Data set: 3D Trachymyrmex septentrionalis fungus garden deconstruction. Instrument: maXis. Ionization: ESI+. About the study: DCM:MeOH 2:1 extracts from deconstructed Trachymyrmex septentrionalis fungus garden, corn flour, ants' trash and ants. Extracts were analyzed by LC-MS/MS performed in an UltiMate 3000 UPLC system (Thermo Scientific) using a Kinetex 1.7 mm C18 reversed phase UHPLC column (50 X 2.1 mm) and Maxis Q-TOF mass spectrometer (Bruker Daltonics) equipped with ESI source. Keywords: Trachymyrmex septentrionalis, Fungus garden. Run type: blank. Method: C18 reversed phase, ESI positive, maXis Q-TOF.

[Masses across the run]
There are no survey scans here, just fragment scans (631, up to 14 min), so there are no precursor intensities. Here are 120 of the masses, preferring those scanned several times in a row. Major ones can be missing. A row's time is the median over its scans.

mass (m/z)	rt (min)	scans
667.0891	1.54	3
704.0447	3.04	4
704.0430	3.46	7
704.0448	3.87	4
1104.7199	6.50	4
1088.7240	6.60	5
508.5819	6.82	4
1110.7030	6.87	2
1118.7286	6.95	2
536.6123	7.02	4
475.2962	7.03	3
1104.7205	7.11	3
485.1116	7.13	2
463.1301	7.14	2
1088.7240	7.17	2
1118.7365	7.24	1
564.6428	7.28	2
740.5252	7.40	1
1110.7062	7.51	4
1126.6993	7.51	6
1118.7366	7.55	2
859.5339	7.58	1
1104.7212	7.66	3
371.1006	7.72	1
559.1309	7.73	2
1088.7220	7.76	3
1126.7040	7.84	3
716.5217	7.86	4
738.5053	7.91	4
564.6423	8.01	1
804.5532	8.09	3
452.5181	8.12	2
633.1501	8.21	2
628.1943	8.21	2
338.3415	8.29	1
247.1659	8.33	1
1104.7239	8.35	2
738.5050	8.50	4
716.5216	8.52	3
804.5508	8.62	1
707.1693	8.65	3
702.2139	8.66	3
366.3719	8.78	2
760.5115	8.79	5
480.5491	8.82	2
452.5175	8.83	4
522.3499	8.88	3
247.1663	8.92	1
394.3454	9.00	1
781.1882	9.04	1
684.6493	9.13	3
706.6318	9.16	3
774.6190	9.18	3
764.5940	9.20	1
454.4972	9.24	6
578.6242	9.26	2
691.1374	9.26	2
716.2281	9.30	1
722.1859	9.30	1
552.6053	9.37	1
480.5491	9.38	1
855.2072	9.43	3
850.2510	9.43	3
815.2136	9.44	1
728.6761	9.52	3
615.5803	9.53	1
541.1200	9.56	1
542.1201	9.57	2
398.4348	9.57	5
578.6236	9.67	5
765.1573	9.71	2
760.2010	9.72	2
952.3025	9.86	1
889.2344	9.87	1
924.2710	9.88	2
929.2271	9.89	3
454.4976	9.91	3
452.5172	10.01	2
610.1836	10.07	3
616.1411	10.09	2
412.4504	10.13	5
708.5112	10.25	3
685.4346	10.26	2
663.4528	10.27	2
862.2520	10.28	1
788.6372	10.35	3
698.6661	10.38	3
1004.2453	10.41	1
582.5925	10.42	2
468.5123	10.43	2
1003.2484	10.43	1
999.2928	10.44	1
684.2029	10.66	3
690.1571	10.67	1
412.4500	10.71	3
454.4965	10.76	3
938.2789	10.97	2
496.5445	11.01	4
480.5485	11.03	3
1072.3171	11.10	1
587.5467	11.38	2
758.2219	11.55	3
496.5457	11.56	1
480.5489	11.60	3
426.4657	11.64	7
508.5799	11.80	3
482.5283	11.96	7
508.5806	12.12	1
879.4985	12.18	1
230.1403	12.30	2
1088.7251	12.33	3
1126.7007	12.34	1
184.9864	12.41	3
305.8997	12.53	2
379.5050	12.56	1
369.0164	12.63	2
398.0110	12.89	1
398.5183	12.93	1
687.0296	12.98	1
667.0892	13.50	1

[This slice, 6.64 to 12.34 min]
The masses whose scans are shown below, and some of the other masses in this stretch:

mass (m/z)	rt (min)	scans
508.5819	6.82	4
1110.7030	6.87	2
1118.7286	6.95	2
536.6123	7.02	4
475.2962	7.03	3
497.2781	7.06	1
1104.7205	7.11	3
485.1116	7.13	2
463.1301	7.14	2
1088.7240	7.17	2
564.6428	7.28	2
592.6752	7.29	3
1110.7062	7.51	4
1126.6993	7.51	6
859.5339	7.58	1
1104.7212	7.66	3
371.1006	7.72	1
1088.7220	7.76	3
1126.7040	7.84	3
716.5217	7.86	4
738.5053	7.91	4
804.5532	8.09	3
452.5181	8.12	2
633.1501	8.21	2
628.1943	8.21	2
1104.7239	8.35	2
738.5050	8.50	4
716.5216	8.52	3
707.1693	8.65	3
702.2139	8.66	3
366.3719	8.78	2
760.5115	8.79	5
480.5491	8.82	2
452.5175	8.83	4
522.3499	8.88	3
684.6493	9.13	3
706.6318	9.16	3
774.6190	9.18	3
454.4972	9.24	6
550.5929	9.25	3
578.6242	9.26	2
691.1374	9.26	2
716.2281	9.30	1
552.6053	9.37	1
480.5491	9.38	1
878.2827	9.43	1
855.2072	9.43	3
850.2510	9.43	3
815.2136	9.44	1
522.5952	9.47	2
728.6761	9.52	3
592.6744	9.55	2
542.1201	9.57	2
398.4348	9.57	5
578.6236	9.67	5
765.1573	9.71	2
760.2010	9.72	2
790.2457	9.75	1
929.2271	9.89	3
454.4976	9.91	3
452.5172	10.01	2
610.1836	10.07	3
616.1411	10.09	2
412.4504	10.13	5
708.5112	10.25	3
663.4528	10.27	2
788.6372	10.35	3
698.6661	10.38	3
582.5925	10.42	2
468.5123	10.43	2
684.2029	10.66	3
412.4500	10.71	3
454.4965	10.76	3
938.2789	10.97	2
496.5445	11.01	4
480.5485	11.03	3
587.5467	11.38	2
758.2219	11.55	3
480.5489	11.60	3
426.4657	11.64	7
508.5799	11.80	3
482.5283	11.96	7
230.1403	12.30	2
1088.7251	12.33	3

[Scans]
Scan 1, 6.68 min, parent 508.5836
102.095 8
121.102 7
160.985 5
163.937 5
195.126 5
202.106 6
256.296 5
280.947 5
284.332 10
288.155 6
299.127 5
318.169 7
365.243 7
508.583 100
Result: Ion formula probably C35H74N+. A better scan would help confirm this.

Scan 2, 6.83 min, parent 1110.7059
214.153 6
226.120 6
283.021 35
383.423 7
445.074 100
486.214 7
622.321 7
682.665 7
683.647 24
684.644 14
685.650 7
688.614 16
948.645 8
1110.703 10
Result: Ion formula probably C54H106NNaO18P+. Estimated probability 0.69. Likely class: Sphingolipids. Another ion of the same compound would help confirm this.
Annotated peaks: 1110.703: C54H106NNaO18P+ (precursor) | 684.644: C42H87NO3P+ | 683.647: C43H88O3P+ | 622.321: C25H53NO14P+

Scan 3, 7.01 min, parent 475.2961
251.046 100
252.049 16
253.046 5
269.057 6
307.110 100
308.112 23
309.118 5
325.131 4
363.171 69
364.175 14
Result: Ion formula probably C28H44O4P+. This spectrum alone may not be enough to confirm it. Estimated probability 0.61.
Annotated peaks: 307.110: C16H20O4P+ loss of C12H24 | 251.046: C12H12O4P+
Structure candidates for C28H43O4P [M+H]+, most likely first: bis(2,4-ditert-butylphenyl) hydrogen phosphate, CC(C)(C)c1ccc(OP(=O)(O)Oc2ccc(C(C)(C)C)cc2C(C)(C)C)c(C(C)(C)C)c1 0.19 | bis(3,5-ditert-butyl-4-hydroxyphenyl)phosphinic acid, CC(C)(C)c1cc(P(=O)(O)c2cc(C(C)(C)C)c(O)c(C(C)(C)C)c2)cc(C(C)(C)C)c1O 0.03 | CC(C)(C)c1cc(-c2cc(C(C)(C)C)cc(C(C)(C)C)c2OP(O)O)c(O)c(C(C)(C)C)c1 0.03 | bis(3,5-ditert-butylphenyl) hydrogen phosphate, CC(C)(C)c1cc(OP(=O)(O)Oc2cc(C(C)(C)C)cc(C(C)(C)C)c2)cc(C(C)(C)C)c1 0.03 | not listed 0.72

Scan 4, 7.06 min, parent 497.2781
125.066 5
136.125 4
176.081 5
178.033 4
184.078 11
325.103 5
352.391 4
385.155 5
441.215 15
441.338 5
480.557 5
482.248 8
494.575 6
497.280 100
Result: Ion formula probably C24H41N4O5S+. A better scan would help confirm this.

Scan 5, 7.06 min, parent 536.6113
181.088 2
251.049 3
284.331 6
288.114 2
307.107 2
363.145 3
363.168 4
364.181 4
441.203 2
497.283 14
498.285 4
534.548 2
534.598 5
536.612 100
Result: Ion formula probably C37H78N+.

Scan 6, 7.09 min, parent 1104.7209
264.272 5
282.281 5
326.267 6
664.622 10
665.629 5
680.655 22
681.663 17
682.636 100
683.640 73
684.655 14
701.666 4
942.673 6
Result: [M+H]+ of C54H106NO19P; a weak lead is MIPC-D (C24), CCCCCCCCCCCCCCCCCCCCCC(O)C(O)C(=O)NC(COP(=O)(O)OC1C(O)C(O)C(O)C(O)C1OC1OC(CO)C(O)C(O)C1O)C(O)C(O)CCCCCCCCCCCCCC or something close to it. Estimated probability 0.52.
Annotated peaks: 701.666: C43H89O6+ | 684.655: C42H86NO5+ | 682.636: C42H84NO5+ | 680.655: C43H86NO4+ | 282.281: C18H36NO+
Structure candidates for C54H106NO19P [M+H]+, most likely first: MIPC-D (C24), CCCCCCCCCCCCCCCCCCCCCC(O)C(O)C(=O)NC(COP(=O)(O)OC1C(O)C(O)C(O)C(O)C1OC1OC(CO)C(O)C(O)C1O)C(O)C(O)CCCCCCCCCCCCCC 0.16 | not listed 0.84

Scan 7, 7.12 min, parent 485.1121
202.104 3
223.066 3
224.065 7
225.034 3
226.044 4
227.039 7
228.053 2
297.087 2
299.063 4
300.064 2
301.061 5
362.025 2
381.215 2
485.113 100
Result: Ion formula C23H21F3N2NaO3S+; adduct and structure open. Another ion of the same compound would help confirm this. Estimated probability 0.90.
Annotated peaks: 485.113: C23H21F3N2NaO3S+ (precursor) | 227.039: C11H6F2N2Na+ | 226.044: C12H7F2NNa+

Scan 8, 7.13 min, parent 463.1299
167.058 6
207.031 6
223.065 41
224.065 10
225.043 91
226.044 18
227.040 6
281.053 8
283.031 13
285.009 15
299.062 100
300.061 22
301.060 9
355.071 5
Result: Reads as siloxane background ion. Estimated probability 0.92.

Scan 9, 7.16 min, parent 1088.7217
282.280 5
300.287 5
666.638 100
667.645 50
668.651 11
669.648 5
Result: Ion formula probably C54H107NO18P+. Estimated probability 0.73. Likely class: Sphingolipids.
Annotated peaks: 282.280: C18H36NO+
Structure candidates for C54H106NO18P [M+H]+, most likely first: MIPC t18:0/24:0, CCCCCCCCCCCCCCCCCCCCCCC(O)C(=O)NC(COP(=O)(O)OC1C(O)C(O)C(O)C(O)C1OC1OC(CO)C(O)C(O)C1O)C(O)C(O)CCCCCCCCCCCCCC 0.16 | not listed 0.84

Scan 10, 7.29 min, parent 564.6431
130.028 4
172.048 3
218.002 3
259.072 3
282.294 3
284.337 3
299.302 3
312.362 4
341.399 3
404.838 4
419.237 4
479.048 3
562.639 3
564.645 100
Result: Ion formula probably C39H82N+.

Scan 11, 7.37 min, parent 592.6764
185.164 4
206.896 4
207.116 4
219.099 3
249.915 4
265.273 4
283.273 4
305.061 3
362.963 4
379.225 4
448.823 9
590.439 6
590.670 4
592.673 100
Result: Ion formula probably C41H86N+. A better scan would help confirm this.

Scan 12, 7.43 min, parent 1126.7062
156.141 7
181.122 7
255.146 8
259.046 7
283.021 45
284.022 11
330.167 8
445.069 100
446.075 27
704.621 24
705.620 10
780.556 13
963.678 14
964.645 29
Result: Ion formula probably C54H106NNaO19P+.

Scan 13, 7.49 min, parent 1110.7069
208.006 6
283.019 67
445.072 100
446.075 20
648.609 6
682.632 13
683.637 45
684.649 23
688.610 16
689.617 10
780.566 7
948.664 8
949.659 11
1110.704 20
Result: Ion formula probably C54H106NNaO18P+. Estimated probability 0.72. Likely class: Sphingolipids. A better scan would help confirm this.
Annotated peaks: 1110.704: C54H106NNaO18P+ (precursor) | 688.610: C40H82NO7+ | 682.632: C42H85NO3P+ | 283.019: C6H13NaO9P+

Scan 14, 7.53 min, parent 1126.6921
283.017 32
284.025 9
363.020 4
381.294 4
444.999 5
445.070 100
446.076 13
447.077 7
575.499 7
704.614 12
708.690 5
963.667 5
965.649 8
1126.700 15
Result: Ion formula probably C54H106NNaO19P+. Estimated probability 0.81.
Annotated peaks: 1126.700: C54H106NNaO19P+ (precursor) | 708.690: C45H90NO4+
Structure candidates for C54H106NO19P [M+Na]+, most likely first: MIPC-D (C24), CCCCCCCCCCCCCCCCCCCCCC(O)C(O)C(=O)NC(COP(=O)(O)OC1C(O)C(O)C(O)C(O)C1OC1OC(CO)C(O)C(O)C1O)C(O)C(O)CCCCCCCCCCCCCC 0.11 | not listed 0.89

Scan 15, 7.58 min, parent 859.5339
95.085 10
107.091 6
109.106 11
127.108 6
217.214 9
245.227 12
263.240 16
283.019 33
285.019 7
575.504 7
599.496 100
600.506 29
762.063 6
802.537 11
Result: Likely formula C45H79O13P ([M+H]+, ion C45H80O13P+). Estimated probability 0.75. Likely class: Glycerophospholipids.
Annotated peaks: 802.537: C43H79O11P+• | 575.504: C37H67O4+ | 245.227: C18H29+ | 95.085: C7H11+

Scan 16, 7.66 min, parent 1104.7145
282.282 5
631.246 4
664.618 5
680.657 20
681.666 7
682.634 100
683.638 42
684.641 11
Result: [M+H]+ of C54H106NO19P; a weak lead is MIPC-D (C24), CCCCCCCCCCCCCCCCCCCCCC(O)C(O)C(=O)NC(COP(=O)(O)OC1C(O)C(O)C(O)C(O)C1OC1OC(CO)C(O)C(O)C1O)C(O)C(O)CCCCCCCCCCCCCC or something close to it. Estimated probability 0.52.
Annotated peaks: 682.634: C42H84NO5+ | 680.657: C43H86NO4+
Structure candidates for C54H106NO19P [M+H]+, most likely first: MIPC-D (C24), CCCCCCCCCCCCCCCCCCCCCC(O)C(O)C(=O)NC(COP(=O)(O)OC1C(O)C(O)C(O)C(O)C1OC1OC(CO)C(O)C(O)C1O)C(O)C(O)CCCCCCCCCCCCCC 0.16 | not listed 0.84

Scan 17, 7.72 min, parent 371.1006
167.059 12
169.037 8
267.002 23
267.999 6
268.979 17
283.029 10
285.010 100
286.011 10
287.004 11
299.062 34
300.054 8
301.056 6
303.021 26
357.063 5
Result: Reads as siloxane background ion. Estimated probability 0.95.

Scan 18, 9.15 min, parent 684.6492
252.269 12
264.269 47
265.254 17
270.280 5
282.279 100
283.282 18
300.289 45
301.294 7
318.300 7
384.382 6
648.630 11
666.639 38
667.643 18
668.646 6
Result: Tentatively the lipid Cer 42:0;O4 (C42H85NO5, [M+H]+). Estimated probability 0.53.
Annotated peaks: 666.639: C42H84NO4+ loss of H2O | 648.630: C42H82NO3+ loss of 2 H2O | 318.300: C18H40NO3+ | 300.289: C18H38NO2+ | 282.279: C18H36NO+ | 270.280: C17H36NO+ | 265.254: C18H33O+ | 264.269: C18H34N+ | 252.269: C17H34N+

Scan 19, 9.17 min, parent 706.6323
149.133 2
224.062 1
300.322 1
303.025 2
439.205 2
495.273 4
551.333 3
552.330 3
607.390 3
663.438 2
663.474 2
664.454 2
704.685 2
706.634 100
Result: Elutes with scan 18, and together they fit one molecule, C42H85NO5, as [M+H]+ there and [M+Na]+ here. So this ion is probably C42H85NNaO5+.

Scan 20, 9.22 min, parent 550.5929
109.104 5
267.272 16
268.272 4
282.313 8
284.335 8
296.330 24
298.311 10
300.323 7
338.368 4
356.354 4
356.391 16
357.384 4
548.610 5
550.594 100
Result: Ion formula probably C37H76NO+. A better scan would help confirm this.

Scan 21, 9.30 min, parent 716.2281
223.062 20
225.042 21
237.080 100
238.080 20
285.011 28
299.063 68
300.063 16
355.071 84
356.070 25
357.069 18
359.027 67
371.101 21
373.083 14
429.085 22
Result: Reads as siloxane background ion. Estimated probability 0.95.

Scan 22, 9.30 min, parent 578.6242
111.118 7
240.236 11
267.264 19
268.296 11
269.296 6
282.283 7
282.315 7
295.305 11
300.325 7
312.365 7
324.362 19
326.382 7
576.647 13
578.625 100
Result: Ion formula probably C39H80NO+. A better scan would help confirm this.

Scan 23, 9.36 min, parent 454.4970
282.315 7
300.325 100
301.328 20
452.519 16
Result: Ion formula probably C30H64NO+. Estimated probability 0.81.
Annotated peaks: 300.325: C19H42NO+ loss of C11H22 | 282.315: C19H40N+ loss of C11H24O

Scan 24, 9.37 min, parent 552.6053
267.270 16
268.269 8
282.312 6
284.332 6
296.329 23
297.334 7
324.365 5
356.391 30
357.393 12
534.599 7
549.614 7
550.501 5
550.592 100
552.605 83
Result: Ion formula C37H78NO+; adduct and structure open. A better scan would help confirm this.

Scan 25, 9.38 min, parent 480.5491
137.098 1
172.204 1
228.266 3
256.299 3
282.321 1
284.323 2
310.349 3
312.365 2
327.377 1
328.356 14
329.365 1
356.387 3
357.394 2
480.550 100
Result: Ion formula probably C33H70N+. A better scan would help confirm this.

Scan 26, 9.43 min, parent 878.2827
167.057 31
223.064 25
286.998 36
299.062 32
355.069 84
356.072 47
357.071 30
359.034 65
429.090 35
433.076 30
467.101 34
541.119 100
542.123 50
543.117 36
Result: Reads as siloxane background ion. Estimated probability 0.95.

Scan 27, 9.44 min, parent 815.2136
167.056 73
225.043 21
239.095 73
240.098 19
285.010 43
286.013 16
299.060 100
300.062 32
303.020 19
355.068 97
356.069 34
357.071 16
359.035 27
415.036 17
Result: Reads as siloxane background ion. Estimated probability 0.95.

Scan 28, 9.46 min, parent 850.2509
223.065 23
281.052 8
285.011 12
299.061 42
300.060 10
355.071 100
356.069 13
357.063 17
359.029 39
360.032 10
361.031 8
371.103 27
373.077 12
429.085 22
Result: Reads as siloxane background ion. Estimated probability 0.95.

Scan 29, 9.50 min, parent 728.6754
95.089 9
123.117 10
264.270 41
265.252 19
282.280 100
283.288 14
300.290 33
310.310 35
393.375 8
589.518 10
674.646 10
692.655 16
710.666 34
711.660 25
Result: Ion formula C44H90NO6+; adduct and structure open. Estimated probability 0.97. Likely class: Sphingolipids.
Annotated peaks: 710.666: C44H88NO5+ loss of H2O | 692.655: C44H86NO4+ loss of 2 H2O | 674.646: C44H84NO3+ loss of 3 H2O | 393.375: C26H49O2+ | 310.310: C20H40NO+ | 300.290: C18H38NO2+ | 282.280: C18H36NO+ | 265.252: C18H33O+ | 264.270: C18H34N+ | 123.117: C9H15+

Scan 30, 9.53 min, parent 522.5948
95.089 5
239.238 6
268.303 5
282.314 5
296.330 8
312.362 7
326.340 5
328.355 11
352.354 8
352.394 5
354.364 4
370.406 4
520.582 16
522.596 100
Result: Ion formula probably C36H76N+.

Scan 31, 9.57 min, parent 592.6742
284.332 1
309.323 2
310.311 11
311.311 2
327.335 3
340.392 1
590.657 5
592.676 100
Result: Ion formula probably C41H86N+.

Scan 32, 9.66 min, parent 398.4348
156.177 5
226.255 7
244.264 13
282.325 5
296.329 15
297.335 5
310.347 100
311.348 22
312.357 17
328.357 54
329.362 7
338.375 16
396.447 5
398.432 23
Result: Ion formula C26H56NO+; adduct and structure open. A better scan would help confirm this. Estimated probability 0.90.
Annotated peaks: 398.432: C26H56NO+ (precursor) | 328.357: C21H46NO+ loss of C5H10 | 310.347: C21H44N+ loss of C5H12O | 244.264: C15H34NO+ loss of C11H22 | 226.255: C15H32N+ loss of C11H24O

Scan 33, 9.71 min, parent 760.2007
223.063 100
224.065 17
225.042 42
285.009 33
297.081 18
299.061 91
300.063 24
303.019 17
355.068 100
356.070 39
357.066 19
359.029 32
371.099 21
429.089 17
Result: Reads as siloxane background ion. Estimated probability 0.95.

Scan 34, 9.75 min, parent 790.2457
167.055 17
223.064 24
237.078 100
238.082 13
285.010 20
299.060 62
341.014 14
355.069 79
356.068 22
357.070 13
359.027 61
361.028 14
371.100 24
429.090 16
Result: Reads as siloxane background ion. Estimated probability 0.95.

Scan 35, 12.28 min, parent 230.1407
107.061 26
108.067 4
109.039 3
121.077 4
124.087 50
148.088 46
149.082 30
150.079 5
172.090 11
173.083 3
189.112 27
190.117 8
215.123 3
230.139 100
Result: Ion formula C12H16N5+; adduct and structure open. Estimated probability 1.00. Likely class: Diazines.
Annotated peaks: 230.139: C12H16N5+ (precursor) | 173.083: C9H9N4+ loss of C3H7N | 150.079: C6H8N5+ loss of C6H8 | 149.082: C7H9N4+ loss of C5H7N | 148.088: C8H10N3+ loss of C4H6N2 | 124.087: C6H10N3+ loss of C6H6N2 | 121.077: C7H9N2+ loss of C5H7N3 | 107.061: C6H7N2+ loss of C6H9N3

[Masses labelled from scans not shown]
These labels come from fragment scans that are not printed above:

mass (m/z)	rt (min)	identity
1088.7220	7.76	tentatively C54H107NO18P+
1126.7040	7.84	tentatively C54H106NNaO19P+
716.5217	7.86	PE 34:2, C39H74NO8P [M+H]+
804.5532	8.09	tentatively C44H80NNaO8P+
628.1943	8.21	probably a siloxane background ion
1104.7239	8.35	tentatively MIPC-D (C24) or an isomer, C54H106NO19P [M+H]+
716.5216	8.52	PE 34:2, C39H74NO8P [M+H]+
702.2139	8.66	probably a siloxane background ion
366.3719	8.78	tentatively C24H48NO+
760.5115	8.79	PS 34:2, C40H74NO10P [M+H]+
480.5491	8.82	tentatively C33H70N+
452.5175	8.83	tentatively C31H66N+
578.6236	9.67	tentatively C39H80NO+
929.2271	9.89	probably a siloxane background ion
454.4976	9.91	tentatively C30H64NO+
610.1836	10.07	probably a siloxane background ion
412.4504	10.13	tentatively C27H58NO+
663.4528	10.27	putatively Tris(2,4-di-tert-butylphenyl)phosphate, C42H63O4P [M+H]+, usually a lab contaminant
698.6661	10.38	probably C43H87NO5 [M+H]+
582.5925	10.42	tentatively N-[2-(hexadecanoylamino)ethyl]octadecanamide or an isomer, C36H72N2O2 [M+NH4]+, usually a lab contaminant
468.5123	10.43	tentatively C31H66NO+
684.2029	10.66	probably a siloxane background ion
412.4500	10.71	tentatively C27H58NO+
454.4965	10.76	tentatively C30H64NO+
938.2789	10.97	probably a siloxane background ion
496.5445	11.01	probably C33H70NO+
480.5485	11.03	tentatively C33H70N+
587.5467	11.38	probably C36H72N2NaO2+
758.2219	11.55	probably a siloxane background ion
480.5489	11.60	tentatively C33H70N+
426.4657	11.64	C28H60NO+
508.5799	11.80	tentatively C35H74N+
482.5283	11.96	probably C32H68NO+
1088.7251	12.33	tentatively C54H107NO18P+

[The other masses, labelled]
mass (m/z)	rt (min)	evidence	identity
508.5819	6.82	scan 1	tentatively C35H74N+
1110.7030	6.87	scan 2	tentatively C54H106NNaO18P+
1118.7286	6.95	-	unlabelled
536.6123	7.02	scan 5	tentatively C37H78N+
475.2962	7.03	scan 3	tentatively C28H44O4P+
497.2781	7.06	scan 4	tentatively C24H41N4O5S+
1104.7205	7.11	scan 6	tentatively MIPC-D (C24) or an isomer, C54H106NO19P [M+H]+
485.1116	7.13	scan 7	probably C23H21F3N2NaO3S+
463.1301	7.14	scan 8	probably a siloxane background ion
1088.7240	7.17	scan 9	tentatively C54H107NO18P+
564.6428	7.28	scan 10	tentatively C39H82N+
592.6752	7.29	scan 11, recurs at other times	tentatively C41H86N+ (perhaps background, or a peak's tail)
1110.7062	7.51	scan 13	tentatively C54H106NNaO18P+
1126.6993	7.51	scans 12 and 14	tentatively C54H106NNaO19P+
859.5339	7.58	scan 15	probably C45H79O13P [M+H]+
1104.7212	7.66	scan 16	tentatively MIPC-D (C24) or an isomer, C54H106NO19P [M+H]+
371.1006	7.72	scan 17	probably a siloxane background ion
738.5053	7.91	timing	probably [M+Na]+ of the molecule that gives 716.5217 (PE 34:2)
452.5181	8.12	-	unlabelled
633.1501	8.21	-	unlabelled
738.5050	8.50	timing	probably [M+Na]+ of the molecule that gives 716.5216 (PE 34:2)
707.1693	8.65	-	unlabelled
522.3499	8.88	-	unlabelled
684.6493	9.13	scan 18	tentatively Cer 42:0;O4, C42H85NO5 [M+H]+
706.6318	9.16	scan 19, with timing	probably [M+Na]+ of the molecule that gives 684.6493 (tentatively Cer 42:0;O4)
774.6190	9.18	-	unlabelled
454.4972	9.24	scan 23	tentatively C30H64NO+
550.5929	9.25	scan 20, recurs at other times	tentatively C37H76NO+ (perhaps background, or a peak's tail)
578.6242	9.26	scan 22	tentatively C39H80NO+
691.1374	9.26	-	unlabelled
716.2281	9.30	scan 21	probably a siloxane background ion
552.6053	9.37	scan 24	probably C37H78NO+
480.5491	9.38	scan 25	tentatively C33H70N+
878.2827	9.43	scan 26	probably a siloxane background ion
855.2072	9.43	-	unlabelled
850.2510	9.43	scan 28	probably a siloxane background ion
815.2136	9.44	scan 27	probably a siloxane background ion
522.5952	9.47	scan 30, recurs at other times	tentatively C36H76N+ (perhaps background, or a peak's tail)
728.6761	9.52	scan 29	C44H90NO6+
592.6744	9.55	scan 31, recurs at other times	tentatively C41H86N+ (perhaps background, or a peak's tail)
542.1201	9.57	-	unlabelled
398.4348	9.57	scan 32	probably C26H56NO+
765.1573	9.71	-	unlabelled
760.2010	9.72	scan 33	probably a siloxane background ion
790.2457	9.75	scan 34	probably a siloxane background ion
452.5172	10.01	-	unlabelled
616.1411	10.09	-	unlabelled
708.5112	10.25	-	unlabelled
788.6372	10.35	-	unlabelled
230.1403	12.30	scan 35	C12H16N5+

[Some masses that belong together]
- At 7.86 min, 2 masses probably come from one molecule, PE 34:2 (C39H74NO8P): 716.5217 [M+H]+ and 738.5053 [M+Na]+.
- At 8.52 min, 2 masses probably come from one molecule, PE 34:2 (C39H74NO8P): 716.5216 [M+H]+ and 738.5050 [M+Na]+.
- At 9.13 min, 2 masses probably come from one molecule, tentatively Cer 42:0;O4 (C42H85NO5): 684.6493 [M+H]+ and 706.6318 [M+Na]+.